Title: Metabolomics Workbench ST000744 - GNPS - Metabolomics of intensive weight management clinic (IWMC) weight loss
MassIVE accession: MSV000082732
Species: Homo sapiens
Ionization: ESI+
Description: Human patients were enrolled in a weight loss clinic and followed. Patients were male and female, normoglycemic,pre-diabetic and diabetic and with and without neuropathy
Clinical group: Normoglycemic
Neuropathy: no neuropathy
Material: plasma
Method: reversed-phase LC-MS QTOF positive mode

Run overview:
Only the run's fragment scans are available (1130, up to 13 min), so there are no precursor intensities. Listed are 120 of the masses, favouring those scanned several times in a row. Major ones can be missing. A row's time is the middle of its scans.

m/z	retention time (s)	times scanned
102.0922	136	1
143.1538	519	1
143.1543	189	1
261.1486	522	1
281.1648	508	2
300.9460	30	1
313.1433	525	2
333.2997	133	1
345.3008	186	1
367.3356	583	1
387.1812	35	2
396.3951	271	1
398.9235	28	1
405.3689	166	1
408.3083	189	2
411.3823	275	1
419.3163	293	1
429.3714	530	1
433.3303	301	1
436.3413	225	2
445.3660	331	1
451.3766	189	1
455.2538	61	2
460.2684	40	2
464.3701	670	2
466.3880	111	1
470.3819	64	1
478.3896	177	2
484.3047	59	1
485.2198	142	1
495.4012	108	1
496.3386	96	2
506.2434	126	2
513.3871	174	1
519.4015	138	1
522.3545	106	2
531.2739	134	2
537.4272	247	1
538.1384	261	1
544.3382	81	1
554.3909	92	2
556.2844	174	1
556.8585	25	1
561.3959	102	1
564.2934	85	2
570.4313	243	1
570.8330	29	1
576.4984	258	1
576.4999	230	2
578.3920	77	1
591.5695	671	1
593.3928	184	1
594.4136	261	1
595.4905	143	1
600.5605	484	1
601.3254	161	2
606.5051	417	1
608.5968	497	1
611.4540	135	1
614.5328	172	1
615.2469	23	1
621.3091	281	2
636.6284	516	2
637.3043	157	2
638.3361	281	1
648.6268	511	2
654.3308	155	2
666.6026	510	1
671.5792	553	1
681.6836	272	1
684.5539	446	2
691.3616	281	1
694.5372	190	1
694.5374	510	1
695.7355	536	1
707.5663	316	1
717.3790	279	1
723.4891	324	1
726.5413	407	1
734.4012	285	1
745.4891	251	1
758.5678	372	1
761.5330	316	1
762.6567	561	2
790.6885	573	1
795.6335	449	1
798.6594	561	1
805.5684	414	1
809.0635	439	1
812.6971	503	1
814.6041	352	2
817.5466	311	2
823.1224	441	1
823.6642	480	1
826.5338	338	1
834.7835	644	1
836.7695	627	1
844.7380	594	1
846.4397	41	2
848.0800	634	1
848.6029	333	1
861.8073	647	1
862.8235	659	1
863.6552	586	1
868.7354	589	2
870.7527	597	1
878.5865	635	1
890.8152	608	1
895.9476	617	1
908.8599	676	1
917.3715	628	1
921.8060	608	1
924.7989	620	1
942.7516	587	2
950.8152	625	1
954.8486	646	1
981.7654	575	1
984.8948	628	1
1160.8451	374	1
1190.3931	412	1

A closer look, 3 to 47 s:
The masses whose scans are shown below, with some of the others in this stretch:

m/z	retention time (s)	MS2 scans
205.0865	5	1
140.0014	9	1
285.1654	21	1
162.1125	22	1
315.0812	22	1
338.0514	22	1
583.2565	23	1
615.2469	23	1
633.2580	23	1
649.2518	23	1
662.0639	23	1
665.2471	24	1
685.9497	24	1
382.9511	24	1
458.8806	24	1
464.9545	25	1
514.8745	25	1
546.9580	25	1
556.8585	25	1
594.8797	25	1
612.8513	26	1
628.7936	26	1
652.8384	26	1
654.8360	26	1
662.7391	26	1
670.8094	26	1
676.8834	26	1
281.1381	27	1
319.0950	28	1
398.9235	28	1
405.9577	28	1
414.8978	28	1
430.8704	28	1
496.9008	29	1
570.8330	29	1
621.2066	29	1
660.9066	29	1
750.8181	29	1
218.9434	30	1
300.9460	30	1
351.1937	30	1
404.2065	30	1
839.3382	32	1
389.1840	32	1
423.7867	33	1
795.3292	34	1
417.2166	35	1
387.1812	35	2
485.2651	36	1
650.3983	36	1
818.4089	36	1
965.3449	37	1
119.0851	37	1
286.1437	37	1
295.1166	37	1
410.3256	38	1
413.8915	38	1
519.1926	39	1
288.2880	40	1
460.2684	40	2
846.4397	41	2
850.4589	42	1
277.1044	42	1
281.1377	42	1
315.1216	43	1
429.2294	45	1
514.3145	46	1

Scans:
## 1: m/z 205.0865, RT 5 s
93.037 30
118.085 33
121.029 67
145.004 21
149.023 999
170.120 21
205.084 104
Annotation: Likely Monobutyl phthalate, CCCCOC(=O)c1ccccc1C(=O)O or a close isomer (C12H14O4, [M+H-H2O]+). Estimated probability 0.81. Class: Benzene and substituted derivatives.
Assigned peaks: 205.084 C12H13O3+ (precursor); 149.023 C8H5O3+ (C4H8 lost); 121.029 C7H5O2+ (C5H8O lost)
Chance of each structure for C12H14O4 [M+H-H2O]+: 38% Monobutyl phthalate, CCCCOC(=O)c1ccccc1C(=O)O; 62% other

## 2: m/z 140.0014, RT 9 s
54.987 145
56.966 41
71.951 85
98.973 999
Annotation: Likely inorganic or metal-containing ion. Estimated probability 0.80.

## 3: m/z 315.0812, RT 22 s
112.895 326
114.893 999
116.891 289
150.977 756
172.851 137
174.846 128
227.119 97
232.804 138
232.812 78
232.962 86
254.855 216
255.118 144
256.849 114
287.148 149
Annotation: Best ion formula, uncertain: C10H16N2NaO8+. This ion alone may not settle the call. Much of the strong signal is not assigned to this ion.

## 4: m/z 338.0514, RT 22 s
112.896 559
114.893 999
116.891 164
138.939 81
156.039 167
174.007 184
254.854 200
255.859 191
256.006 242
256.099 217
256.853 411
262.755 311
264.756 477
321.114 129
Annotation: Likely inorganic or metal-containing ion. Estimated probability 0.65.

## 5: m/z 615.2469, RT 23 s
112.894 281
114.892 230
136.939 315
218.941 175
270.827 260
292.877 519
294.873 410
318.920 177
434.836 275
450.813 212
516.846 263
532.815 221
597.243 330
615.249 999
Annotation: Best ion formula, uncertain: C33H35N4O8+. This scan alone may not settle the call. Much of the strong signal is not assigned to this ion.

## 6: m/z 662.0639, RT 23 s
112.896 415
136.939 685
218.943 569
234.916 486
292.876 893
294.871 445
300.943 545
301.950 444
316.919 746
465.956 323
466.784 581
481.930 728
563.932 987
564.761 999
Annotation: Likely inorganic or metal-containing ion. Estimated probability 0.65.

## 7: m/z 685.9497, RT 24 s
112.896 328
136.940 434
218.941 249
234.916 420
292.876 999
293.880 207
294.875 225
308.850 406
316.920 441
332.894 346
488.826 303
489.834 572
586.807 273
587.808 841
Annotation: Likely inorganic or metal-containing ion. Estimated probability 0.65.

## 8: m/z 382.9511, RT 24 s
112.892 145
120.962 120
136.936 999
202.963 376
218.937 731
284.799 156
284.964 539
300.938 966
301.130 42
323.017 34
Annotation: Likely inorganic or metal-containing ion. Estimated probability 0.80.

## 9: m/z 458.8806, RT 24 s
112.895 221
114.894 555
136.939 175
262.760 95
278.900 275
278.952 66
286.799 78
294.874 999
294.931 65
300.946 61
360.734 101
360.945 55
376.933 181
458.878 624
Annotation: Likely inorganic or metal-containing ion. Estimated probability 0.80.

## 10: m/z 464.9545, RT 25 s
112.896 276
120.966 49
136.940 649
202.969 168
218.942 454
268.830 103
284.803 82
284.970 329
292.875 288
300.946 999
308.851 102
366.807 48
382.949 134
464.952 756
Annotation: Likely inorganic or metal-containing ion. Estimated probability 0.80.

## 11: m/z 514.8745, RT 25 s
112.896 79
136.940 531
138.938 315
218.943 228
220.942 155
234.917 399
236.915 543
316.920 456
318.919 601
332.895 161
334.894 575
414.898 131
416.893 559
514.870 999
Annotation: Likely inorganic or metal-containing ion. Estimated probability 0.80.

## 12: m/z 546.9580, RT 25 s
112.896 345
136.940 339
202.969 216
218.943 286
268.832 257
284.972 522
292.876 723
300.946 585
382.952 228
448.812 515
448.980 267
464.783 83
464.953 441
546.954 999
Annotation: Likely inorganic or metal-containing ion. Estimated probability 0.80.

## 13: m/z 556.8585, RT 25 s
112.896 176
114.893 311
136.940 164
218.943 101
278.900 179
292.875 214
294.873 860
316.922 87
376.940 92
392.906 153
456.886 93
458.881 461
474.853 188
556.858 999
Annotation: Likely inorganic or metal-containing ion. Estimated probability 0.80.

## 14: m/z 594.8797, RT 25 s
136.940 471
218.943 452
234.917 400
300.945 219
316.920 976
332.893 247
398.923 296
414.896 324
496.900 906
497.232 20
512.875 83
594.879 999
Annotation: Likely inorganic or metal-containing ion. Estimated probability 0.80.

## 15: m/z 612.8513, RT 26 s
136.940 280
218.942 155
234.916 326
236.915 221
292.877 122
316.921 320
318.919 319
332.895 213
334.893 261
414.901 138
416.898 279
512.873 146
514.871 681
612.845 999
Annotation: Likely inorganic or metal-containing ion. Estimated probability 0.80.

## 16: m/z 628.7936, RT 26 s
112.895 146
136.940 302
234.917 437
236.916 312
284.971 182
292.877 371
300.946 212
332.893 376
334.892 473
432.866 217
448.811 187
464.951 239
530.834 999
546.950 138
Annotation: Likely inorganic or metal-containing ion. Estimated probability 0.80.

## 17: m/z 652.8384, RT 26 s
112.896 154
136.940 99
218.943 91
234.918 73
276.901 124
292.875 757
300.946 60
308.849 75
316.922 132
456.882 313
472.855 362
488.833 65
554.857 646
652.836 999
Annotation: Likely inorganic or metal-containing ion. Estimated probability 0.80.

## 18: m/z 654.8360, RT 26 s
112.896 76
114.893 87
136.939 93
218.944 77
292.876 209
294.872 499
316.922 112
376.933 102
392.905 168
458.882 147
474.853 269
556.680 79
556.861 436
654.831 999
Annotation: Likely inorganic or metal-containing ion. Estimated probability 0.80.

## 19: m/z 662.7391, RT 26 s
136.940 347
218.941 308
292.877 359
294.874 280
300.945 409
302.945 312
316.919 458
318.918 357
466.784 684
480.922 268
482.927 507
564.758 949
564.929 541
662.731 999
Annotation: Likely inorganic or metal-containing ion. Estimated probability 0.80.

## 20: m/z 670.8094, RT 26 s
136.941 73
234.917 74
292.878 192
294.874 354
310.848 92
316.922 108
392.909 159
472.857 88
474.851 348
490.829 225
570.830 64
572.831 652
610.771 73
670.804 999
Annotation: Likely inorganic or metal-containing ion. Estimated probability 0.80.

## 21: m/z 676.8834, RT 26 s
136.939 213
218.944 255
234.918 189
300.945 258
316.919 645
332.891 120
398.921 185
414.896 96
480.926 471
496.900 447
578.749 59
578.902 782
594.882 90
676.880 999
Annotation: Likely inorganic or metal-containing ion. Estimated probability 0.80.

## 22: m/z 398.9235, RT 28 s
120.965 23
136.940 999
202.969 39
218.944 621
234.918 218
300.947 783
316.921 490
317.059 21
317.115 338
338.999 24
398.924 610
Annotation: Likely inorganic or metal-containing ion. Estimated probability 0.80.

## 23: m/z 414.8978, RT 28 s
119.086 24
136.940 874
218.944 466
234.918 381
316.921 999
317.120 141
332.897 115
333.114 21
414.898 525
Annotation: Likely inorganic or metal-containing ion. Estimated probability 0.80.

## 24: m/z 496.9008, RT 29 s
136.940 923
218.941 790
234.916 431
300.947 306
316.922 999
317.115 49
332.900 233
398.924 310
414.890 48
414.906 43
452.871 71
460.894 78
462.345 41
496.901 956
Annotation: Likely inorganic or metal-containing ion. Estimated probability 0.80.

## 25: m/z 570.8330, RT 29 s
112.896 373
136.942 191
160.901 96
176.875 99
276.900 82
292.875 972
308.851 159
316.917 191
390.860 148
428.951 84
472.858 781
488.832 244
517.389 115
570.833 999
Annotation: Likely inorganic or metal-containing ion. Estimated probability 0.80.

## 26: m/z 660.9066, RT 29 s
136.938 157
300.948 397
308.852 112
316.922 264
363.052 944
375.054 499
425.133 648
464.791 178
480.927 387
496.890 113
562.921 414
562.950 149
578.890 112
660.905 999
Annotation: Likely inorganic or metal-containing ion. Estimated probability 0.80.

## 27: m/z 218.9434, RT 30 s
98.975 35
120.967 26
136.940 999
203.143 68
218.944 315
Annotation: Likely inorganic or metal-containing ion. Estimated probability 0.80.

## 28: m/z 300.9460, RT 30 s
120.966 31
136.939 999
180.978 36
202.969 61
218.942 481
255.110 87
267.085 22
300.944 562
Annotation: Likely inorganic or metal-containing ion. Estimated probability 0.80.

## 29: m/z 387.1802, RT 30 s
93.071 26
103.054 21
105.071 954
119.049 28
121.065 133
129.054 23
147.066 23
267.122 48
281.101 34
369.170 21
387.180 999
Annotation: Best ion formula, uncertain: C22H27O6+. This scan alone may not settle the call. Estimated probability 0.65.
Assigned peaks: 387.180 C22H27O6+ (precursor); 267.122 C14H19O5+; 121.065 C8H9O+; 105.071 C8H9+
Chance of each structure for C22H26O6 [M+H]+: 32% Cc1ccc(C2OC3COC(c4ccc(C)cc4)OC3C(C(O)CO)O2)cc1; 3% Cc1ccc(C2OCC(C(O)C(O)C3COC(c4ccc(C)cc4)O3)O2)cc1; 65% other

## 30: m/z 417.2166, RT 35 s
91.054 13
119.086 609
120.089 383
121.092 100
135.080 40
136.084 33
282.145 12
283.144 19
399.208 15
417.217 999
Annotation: Formula candidates: C26H29N2O3+ 0.82. Top candidate: [M+H]+ of C26H28N2O3. Under C26H29N2O3+: assigned ions: 135.080 C9H11O+, 119.086 C9H11+.

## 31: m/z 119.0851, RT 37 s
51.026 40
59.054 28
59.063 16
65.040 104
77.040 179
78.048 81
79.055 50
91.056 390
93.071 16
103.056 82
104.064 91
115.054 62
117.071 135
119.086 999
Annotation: Best ion formula, uncertain: C9H11+. Possibly formed in the source.

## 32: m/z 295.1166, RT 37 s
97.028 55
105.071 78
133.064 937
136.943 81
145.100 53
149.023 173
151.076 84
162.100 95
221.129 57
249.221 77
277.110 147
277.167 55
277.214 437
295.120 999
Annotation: Neutral losses: C6H10O5 to 133.064.

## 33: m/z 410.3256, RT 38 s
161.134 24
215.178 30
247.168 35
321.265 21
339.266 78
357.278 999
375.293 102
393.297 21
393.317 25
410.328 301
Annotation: Best ion formula, uncertain: C24H44NO4+. The call may need more than this one scan. Estimated probability 0.73.
Assigned peaks: 410.328 C24H44NO4+ (precursor); 357.278 C24H37O2+ (2 H2O + NH3 lost)

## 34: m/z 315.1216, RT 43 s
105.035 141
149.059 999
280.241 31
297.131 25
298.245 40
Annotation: [M+H]+ of C18H18O5, probably Diethylene glycol dibenzoate, O=C(OCCOCCOC(=O)c1ccccc1)c1ccccc1. Estimated probability 0.82. Class: Benzene and substituted derivatives. This scan alone may not settle the call.
Assigned peaks: 149.059 C9H9O2+
Chance of each structure for C18H18O5 [M+H]+: 82% Diethylene glycol dibenzoate, O=C(OCCOCCOC(=O)c1ccccc1)c1ccccc1; 18% other

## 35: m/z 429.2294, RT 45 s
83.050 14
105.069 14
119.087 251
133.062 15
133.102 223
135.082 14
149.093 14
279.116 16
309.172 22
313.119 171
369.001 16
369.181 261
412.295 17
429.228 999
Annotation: Fragments with one fitting formula: 133.102 C10H13+, 83.050 C5H7O+.

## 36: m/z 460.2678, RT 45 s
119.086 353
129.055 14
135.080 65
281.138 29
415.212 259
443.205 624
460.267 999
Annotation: Best ion formula, uncertain: C26H38NO6+. Estimated probability 0.59.
Assigned peaks: 460.267 C26H38NO6+ (precursor); 415.212 C24H31O6+ (C2H7N lost); 281.138 C15H21O5+; 135.080 C9H11O+; 119.086 C9H11+

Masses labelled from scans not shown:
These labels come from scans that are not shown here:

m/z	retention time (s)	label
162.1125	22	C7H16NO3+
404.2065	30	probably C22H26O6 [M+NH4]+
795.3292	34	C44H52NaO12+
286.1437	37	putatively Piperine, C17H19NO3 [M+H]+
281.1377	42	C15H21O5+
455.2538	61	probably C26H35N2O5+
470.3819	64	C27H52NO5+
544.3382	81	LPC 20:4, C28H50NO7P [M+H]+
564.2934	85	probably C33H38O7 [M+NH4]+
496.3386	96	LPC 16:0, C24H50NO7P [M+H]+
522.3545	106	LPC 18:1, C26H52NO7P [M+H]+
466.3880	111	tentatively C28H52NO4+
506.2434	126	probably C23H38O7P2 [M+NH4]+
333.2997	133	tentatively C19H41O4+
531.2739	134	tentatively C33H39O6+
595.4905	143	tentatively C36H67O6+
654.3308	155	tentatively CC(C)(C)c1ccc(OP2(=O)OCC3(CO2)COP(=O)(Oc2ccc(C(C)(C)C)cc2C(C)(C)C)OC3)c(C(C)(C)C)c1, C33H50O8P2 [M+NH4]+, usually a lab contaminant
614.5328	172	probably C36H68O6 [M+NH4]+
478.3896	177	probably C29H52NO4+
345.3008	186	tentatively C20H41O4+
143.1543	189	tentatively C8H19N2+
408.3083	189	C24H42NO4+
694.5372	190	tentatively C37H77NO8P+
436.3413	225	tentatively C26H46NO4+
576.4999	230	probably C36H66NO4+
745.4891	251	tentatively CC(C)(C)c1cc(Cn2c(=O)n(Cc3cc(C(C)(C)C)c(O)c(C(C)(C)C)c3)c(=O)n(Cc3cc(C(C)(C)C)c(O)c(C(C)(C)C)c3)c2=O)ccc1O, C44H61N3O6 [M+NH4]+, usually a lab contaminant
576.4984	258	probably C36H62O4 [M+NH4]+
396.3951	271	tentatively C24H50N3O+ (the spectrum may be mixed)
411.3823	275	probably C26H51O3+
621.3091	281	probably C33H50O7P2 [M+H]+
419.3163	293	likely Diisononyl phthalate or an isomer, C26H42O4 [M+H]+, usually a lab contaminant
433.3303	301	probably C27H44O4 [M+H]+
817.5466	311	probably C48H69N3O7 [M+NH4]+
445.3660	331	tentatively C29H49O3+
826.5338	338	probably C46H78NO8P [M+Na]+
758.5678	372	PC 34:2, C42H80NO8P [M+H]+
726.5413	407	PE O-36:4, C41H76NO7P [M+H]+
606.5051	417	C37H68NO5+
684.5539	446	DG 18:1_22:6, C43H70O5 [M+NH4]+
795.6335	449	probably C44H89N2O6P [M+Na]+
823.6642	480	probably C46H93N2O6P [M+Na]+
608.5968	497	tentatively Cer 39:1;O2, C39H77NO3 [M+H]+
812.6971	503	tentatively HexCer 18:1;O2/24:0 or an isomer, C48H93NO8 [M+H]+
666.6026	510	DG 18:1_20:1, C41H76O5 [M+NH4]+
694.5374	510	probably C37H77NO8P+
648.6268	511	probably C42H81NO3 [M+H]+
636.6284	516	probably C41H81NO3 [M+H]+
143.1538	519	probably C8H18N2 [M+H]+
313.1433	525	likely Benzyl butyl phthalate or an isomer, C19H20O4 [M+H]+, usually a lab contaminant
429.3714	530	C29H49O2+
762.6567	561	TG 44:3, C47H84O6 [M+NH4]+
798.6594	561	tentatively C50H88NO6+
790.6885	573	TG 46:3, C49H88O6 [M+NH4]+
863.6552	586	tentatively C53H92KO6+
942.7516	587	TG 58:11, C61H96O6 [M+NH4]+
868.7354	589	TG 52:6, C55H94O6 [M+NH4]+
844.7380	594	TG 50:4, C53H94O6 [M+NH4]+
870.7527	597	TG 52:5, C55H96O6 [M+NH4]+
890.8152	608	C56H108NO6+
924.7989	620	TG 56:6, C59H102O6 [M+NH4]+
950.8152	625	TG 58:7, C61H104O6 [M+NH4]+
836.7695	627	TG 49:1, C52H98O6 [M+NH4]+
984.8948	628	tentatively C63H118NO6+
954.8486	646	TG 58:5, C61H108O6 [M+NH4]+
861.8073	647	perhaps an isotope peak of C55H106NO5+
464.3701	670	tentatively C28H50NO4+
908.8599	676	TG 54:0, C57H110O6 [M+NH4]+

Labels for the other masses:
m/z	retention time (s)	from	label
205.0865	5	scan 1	likely Monobutyl phthalate or an isomer, C12H14O4 [M+H-H2O]+, usually a lab contaminant
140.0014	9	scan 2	probably an inorganic or metal-containing ion
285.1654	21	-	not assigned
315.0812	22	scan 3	tentatively C10H16N2NaO8+ (the spectrum may be mixed)
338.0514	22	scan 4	probably an inorganic or metal-containing ion
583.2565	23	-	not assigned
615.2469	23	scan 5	tentatively C33H35N4O8+ (the spectrum may be mixed)
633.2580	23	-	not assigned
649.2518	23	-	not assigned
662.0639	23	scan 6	probably an inorganic or metal-containing ion
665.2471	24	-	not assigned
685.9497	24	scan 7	probably an inorganic or metal-containing ion
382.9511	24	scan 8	probably an inorganic or metal-containing ion
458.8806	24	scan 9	probably an inorganic or metal-containing ion
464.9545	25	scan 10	probably an inorganic or metal-containing ion
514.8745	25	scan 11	probably an inorganic or metal-containing ion
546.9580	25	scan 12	probably an inorganic or metal-containing ion
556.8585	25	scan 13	probably an inorganic or metal-containing ion
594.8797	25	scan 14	probably an inorganic or metal-containing ion
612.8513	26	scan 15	probably an inorganic or metal-containing ion
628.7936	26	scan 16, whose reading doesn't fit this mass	not assigned
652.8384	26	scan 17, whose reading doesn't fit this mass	not assigned
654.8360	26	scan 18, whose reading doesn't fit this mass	not assigned
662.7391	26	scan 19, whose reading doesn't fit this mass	not assigned
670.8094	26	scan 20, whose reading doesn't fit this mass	not assigned
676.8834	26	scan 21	probably an inorganic or metal-containing ion
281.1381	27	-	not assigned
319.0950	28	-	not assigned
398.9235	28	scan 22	probably an inorganic or metal-containing ion
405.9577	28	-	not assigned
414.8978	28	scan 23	probably an inorganic or metal-containing ion
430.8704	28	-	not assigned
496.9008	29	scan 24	probably an inorganic or metal-containing ion
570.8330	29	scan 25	probably an inorganic or metal-containing ion
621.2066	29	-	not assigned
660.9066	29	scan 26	probably an inorganic or metal-containing ion
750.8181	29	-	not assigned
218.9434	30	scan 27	probably an inorganic or metal-containing ion
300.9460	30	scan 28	probably an inorganic or metal-containing ion
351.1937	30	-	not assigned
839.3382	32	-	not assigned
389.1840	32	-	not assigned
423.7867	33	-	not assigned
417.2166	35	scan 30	not assigned
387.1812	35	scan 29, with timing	probably [M+H]+ of the molecule that gives 404.2065 (C22H26O6)
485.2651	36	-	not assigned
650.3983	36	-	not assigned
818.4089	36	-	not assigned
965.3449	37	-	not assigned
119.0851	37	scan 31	tentatively C9H11+
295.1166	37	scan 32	not assigned
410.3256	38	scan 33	tentatively C24H44NO4+
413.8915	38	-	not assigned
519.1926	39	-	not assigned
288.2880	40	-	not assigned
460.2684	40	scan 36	tentatively C26H38NO6+
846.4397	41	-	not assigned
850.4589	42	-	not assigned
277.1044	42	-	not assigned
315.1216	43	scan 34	likely Diethylene glycol dibenzoate, C18H18O5 [M+H]+, usually a lab contaminant
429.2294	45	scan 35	not assigned
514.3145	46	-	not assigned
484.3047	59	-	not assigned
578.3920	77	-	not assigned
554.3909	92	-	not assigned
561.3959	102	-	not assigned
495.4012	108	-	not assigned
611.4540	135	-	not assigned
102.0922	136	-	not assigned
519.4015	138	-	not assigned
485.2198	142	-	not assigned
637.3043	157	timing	probably [M+H]+ of the molecule that gives 654.3308 (C33H50O8P2), usually a lab contaminant
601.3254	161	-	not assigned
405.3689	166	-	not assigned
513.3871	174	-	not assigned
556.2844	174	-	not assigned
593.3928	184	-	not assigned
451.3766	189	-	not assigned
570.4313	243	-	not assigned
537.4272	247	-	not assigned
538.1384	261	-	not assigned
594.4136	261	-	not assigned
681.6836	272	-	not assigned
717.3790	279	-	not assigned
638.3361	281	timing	probably [M+NH4]+ of the molecule that gives 621.3091 (C33H50O7P2)
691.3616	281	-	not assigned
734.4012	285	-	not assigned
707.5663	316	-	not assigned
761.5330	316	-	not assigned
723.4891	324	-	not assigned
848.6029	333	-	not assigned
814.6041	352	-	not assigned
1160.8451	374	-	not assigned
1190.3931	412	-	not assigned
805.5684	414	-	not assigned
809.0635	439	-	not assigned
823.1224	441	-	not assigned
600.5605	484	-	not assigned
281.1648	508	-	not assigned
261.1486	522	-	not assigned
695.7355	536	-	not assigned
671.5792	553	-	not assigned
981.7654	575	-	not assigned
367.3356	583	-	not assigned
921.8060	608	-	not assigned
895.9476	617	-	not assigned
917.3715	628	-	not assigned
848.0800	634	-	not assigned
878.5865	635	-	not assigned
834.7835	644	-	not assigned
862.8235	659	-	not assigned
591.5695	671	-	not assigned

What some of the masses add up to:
- At 30 s, 2 masses probably come from one molecule, C22H26O6: 404.2065 [M+NH4]+ and 387.1812 [M+H]+.
- At 155 s, 2 masses probably come from one molecule, tentatively CC(C)(C)c1ccc(OP2(=O)OCC3(CO2)COP(=O)(Oc2ccc(C(C)(C)C)cc2C(C)(C)C)OC3)c(C(C)(C)C)c1 (C33H50O8P2), usually a lab contaminant: 654.3308 [M+NH4]+ and 637.3043 [M+H]+.
- At 281 s, 2 masses probably come from one molecule, C33H50O7P2: 621.3091 [M+H]+ and 638.3361 [M+NH4]+.